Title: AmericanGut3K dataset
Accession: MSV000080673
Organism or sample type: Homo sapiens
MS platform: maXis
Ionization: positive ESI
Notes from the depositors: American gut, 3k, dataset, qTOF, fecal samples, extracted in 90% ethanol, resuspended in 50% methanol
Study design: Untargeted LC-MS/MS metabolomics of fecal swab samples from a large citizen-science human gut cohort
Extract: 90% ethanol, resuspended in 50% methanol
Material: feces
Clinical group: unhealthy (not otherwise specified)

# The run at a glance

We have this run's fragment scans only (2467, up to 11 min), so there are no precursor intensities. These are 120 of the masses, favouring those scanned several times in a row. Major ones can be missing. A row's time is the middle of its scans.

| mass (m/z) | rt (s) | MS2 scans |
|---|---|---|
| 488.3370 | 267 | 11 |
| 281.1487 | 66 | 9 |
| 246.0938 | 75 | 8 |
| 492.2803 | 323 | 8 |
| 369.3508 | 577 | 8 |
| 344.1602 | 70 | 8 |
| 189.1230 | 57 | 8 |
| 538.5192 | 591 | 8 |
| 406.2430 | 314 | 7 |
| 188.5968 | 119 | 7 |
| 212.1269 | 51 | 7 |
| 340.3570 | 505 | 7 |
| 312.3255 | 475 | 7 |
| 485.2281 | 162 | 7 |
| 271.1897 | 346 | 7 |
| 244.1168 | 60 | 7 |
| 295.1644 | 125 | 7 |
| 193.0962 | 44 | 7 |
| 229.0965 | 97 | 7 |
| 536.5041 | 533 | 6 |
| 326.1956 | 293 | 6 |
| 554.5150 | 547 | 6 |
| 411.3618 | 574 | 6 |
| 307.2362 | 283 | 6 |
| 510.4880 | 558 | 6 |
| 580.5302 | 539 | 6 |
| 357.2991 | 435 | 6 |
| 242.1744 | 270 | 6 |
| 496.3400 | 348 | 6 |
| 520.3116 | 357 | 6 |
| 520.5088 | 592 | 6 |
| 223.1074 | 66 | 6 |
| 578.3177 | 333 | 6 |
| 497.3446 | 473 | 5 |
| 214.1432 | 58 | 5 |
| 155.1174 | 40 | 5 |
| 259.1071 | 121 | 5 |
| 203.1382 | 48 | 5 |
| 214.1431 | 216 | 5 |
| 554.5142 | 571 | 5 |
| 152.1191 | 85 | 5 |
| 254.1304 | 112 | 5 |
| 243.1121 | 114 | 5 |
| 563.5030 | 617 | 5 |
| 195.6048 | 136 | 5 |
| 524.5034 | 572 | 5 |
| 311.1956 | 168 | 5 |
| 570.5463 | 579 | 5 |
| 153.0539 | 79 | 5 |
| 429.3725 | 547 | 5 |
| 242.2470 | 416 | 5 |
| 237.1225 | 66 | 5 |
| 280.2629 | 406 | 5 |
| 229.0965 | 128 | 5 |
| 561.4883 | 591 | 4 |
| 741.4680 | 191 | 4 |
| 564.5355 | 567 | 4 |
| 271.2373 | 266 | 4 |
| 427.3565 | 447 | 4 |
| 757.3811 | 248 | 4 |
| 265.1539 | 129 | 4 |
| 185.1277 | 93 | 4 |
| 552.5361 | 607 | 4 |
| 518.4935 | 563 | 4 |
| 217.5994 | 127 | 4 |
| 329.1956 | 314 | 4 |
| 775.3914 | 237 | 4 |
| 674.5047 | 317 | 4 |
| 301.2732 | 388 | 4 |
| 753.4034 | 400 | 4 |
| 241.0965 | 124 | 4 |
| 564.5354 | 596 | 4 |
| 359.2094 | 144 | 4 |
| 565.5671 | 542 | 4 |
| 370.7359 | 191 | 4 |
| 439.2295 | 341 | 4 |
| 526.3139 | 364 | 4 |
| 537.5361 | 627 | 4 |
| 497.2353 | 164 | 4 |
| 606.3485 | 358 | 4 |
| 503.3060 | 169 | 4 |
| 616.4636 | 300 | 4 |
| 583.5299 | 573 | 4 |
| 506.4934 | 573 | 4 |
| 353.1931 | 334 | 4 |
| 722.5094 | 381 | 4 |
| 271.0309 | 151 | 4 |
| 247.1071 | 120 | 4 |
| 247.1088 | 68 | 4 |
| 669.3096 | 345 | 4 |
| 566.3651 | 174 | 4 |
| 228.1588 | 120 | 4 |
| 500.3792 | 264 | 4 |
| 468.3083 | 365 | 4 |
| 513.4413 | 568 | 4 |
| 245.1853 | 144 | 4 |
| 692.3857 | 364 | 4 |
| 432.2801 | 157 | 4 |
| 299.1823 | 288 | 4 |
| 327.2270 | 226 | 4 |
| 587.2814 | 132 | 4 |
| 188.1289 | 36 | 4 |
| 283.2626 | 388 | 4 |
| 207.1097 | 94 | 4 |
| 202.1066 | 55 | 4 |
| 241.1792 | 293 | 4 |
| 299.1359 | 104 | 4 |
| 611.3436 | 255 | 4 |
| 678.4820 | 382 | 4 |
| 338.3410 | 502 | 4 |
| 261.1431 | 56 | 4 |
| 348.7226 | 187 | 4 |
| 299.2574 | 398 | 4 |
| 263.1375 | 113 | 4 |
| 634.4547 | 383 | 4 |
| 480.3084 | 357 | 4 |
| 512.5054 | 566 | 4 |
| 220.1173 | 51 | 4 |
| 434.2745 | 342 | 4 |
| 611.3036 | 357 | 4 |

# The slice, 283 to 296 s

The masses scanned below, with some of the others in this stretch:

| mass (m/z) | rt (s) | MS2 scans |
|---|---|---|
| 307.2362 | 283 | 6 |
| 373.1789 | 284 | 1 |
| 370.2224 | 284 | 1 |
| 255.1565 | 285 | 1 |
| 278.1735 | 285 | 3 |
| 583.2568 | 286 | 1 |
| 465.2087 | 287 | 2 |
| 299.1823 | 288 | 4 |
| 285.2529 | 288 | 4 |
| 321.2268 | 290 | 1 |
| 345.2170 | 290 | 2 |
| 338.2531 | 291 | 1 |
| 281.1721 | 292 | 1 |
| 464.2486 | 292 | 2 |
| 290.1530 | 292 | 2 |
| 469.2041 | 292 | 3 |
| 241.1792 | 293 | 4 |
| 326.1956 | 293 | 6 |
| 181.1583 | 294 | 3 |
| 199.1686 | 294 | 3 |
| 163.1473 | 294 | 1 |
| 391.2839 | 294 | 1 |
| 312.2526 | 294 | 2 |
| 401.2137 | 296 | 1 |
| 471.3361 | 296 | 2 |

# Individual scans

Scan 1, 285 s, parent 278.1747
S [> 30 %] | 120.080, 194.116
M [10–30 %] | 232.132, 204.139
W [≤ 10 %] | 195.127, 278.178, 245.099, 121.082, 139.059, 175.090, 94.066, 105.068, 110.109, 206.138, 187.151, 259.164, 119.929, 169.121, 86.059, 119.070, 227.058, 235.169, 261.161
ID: Likely formula C16H23NO3 ([M+H]+, ion C16H24NO3+). Confidence 0.99.
Candidates for C16H23NO3 [M+H]+, with the chance of each:
- 0.21 ethyl (2S)-2-(pentanoylamino)-3-phenylpropanoate, CCCCC(=O)NC(Cc1ccccc1)C(=O)OCC
- 0.13 Phe-C7:0, CCCCCCC(=O)NC(Cc1ccccc1)C(=O)O
- 0.66 not listed
Peak assignments:
- 86.059 C4H8NO+
- 94.066 C6H8N+
- 119.070 C5H11O3+
- 120.080 C8H10N+
- 169.121 C10H17O2+
- 204.139 C13H18NO+ (loss of C3H6O2)
- 232.132 C14H18NO2+ (loss of C2H6O)
- 235.169 C15H23O2+ (loss of HNCO)

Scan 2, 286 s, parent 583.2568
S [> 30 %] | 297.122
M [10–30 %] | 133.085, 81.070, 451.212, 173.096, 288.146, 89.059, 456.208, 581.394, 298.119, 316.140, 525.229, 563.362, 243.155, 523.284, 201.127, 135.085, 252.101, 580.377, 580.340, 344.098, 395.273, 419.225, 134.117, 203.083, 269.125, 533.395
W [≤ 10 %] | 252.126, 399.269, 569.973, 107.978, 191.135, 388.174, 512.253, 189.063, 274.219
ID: Neutral losses: C5H8O4 to 451.212. Fragments with one fitting formula: 134.117 C6H16NO2+, 89.059 C4H9O2+, 81.070 C6H9+. Formula: undetermined. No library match.

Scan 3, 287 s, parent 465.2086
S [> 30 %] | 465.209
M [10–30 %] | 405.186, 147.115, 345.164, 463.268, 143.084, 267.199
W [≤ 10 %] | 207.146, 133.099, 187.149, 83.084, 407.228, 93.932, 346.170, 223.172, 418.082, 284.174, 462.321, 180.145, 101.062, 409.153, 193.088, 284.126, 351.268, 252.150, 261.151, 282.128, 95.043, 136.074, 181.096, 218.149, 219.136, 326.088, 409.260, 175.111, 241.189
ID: Best ion formula, uncertain: C22H34NaO9+.

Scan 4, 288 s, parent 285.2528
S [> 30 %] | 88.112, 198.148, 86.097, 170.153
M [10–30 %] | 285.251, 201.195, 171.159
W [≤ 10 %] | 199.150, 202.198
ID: Likely formula C16H32N2O2 ([M+H]+, ion C16H33N2O2+). Confidence 0.99. Class: Carboxylic acids and derivatives.
Peak assignments:
- 86.097 C5H12N+
- 88.112 C5H14N+
- 170.153 C10H20NO+
- 198.148 C11H20NO2+ (loss of C5H13N)
- 201.195 C11H25N2O+ (loss of C5H8O)
- 285.251 precursor

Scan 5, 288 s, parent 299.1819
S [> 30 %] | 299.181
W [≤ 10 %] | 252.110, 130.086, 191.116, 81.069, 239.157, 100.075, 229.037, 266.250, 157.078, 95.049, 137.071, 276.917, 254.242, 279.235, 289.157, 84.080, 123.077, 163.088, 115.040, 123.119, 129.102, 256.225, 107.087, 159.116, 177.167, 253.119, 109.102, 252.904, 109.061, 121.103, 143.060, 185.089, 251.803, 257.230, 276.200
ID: Fragments with one fitting formula: 159.116 C12H15+, 95.049 C6H7O+, 84.080 C5H10N+, 81.069 C6H9+. Commonly read as 84.080 (lysine or pipecolate immonium), though other structures fit. Formula: undetermined. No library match.

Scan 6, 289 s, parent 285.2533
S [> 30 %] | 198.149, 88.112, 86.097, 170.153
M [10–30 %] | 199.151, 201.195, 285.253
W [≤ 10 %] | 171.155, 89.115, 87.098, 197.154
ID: Likely formula C16H32N2O2 ([M+H]+, ion C16H33N2O2+). Confidence 0.99. Class: Carboxylic acids and derivatives.
Peak assignments:
- 86.097 C5H12N+
- 88.112 C5H14N+
- 170.153 C10H20NO+
- 197.154 C12H21O2+ (loss of C4H12N2)
- 198.149 C11H20NO2+ (loss of C5H13N)
- 201.195 C11H25N2O+ (loss of C5H8O)
- 285.253 precursor

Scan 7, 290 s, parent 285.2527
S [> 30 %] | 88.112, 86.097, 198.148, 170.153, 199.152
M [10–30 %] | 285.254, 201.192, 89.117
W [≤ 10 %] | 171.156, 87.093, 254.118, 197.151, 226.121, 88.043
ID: Likely formula C16H32N2O2 ([M+H]+, ion C16H33N2O2+). Confidence 0.97.
Peak assignments:
- 86.097 C5H12N+
- 88.112 C5H14N+
- 170.153 C10H20NO+
- 198.148 C11H20NO2+ (loss of C5H13N)
- 285.254 precursor

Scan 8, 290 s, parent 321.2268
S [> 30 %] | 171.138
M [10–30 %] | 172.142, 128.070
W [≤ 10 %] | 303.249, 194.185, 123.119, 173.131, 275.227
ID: Likely 2-[2-[2-(2-hydroxyethoxy)ethoxy]ethoxy]ethyl octanoate, CCCCCCCC(=O)OCCOCCOCCOCCO (C16H32O6, [M+H]+). A better scan would help confirm this. Confidence 0.74.
Candidates for C16H32O6 [M+H]+, with the chance of each:
- 0.74 2-[2-[2-(2-hydroxyethoxy)ethoxy]ethoxy]ethyl octanoate, CCCCCCCC(=O)OCCOCCOCCOCCO
- 0.26 not listed
Peak assignments:
- 171.138 C10H19O2+
- 173.131 C13H17+

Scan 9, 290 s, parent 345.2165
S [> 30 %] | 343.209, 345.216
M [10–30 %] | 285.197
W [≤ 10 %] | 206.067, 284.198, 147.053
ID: Best ion formula, uncertain: C20H29N2O3+. A better scan would help confirm this. Much of the strong signal is not assigned to this ion.

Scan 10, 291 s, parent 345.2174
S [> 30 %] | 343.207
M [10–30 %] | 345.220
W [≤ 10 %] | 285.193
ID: Best ion formula, uncertain: C20H29N2O3+. A better scan would help confirm this. Much of the strong signal is not assigned to this ion.

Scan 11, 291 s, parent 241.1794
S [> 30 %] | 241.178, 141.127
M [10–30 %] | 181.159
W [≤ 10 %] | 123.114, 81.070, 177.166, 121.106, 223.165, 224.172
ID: Composition C14H25O3+; not identified further. A better scan would help confirm this. Confidence 0.96.
Peak assignments:
- 81.070 C6H9+
- 141.127 C9H17O+
- 241.178 precursor

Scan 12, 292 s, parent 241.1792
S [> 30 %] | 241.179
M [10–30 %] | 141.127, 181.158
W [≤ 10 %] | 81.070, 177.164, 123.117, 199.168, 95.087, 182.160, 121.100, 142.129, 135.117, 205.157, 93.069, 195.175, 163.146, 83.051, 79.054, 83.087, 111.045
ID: Composition C14H25O3+; not identified further. Confidence 0.99.
Peak assignments:
- 79.054 C6H7+
- 81.070 C6H9+
- 93.069 C7H9+
- 121.100 C9H13+
- 123.117 C9H15+
- 135.117 C10H15+
- 141.127 C9H17O+
- 177.164 C13H21+ (loss of CH2O2 + H2O)
- 181.158 C12H21O+ (loss of C2H4O2)
- 199.168 C12H23O2+ (loss of C2H2O)
- 241.179 precursor

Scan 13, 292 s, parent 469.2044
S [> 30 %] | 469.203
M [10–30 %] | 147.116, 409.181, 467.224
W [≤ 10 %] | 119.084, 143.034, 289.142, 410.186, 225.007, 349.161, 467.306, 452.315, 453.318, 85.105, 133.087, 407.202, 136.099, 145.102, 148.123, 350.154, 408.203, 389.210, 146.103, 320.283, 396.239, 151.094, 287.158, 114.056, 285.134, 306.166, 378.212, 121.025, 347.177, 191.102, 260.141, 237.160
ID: Best ion formula, uncertain: C21H34NaO10+. Confidence 0.59.
Peak assignments:
- 121.025 C5H6NaO2+
- 133.087 C6H13O3+
- 143.034 C6H7O4+
- 147.116 C11H15+
- 285.134 C14H21O6+
- 349.161 C17H26NaO6+
- 407.202 C20H32NaO7+ (loss of CH2O3)
- 409.181 C19H30NaO8+ (loss of C2H4O2)
- 469.203 precursor

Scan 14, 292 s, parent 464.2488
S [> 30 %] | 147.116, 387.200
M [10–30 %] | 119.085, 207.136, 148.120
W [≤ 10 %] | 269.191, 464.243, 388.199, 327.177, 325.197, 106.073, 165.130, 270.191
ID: Best ion formula, uncertain: C21H38NO10+. Confidence 0.66.
Peak assignments:
- 119.085 C9H11+
- 147.116 C11H15+
- 207.136 C13H19O2+
- 269.191 C19H25O+
- 387.200 C19H31O8+ (loss of C2H7NO2)
- 464.243 precursor

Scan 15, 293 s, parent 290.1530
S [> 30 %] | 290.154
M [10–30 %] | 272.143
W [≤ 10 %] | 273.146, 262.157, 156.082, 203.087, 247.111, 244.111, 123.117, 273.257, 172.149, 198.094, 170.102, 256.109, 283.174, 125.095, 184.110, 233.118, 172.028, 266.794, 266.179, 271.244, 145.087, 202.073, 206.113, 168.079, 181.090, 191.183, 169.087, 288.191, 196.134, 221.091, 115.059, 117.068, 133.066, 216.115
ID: Neutral losses: H2O to 272.143, CO to 262.157, C2H6O to 244.111. Fragments with one fitting formula: 123.117 C9H15+. Formula: undetermined. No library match.

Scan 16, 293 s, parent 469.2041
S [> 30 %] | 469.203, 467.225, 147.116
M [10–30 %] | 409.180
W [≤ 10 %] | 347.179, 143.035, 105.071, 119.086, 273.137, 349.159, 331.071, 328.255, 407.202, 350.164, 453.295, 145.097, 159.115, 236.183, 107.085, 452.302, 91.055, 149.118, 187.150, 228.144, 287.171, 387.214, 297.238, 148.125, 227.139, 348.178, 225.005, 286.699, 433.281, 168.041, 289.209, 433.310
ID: Best ion formula, uncertain: C21H34NaO10+. A better scan would help confirm this.

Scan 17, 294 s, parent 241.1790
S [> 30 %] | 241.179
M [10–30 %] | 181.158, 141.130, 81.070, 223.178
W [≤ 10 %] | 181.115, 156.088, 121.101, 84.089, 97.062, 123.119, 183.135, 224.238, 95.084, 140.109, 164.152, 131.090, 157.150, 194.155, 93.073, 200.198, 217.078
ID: Best ion formula, uncertain: C14H25O3+.

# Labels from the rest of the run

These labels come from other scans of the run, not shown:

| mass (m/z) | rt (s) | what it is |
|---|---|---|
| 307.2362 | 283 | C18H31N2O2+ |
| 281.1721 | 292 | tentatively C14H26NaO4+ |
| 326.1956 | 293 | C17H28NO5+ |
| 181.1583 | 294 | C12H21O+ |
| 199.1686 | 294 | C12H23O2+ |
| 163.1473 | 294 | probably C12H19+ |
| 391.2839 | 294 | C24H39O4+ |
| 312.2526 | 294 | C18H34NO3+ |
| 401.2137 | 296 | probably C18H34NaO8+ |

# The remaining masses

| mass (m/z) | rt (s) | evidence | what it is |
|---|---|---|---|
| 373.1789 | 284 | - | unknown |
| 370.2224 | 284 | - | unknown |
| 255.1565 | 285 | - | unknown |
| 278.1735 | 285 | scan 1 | probably C16H23NO3 [M+H]+ |
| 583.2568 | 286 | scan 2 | unknown |
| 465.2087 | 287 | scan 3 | tentatively C22H34NaO9+ |
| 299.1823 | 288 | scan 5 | unknown |
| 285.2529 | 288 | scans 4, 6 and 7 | probably C16H32N2O2 [M+H]+ |
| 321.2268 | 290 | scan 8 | likely 2-[2-[2-(2-hydroxyethoxy)ethoxy]ethoxy]ethyl octanoate, C16H32O6 [M+H]+, usually a lab contaminant |
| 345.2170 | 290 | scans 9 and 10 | tentatively C20H29N2O3+ (the spectrum may be mixed) |
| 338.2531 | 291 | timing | probably [M+NH4]+ of the molecule that gives 321.2268 (C16H32O6), usually a lab contaminant |
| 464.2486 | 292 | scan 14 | tentatively C21H38NO10+ |
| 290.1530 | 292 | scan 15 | unknown |
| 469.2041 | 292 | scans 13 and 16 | tentatively C21H34NaO10+ |
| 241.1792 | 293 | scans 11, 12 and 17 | probably C14H25O3+ |
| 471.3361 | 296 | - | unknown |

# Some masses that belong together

- At 290 s, 2 masses probably come from one molecule, likely 2-[2-[2-(2-hydroxyethoxy)ethoxy]ethoxy]ethyl octanoate (C16H32O6), usually a lab contaminant: 321.2268 [M+H]+ and 338.2531 [M+NH4]+.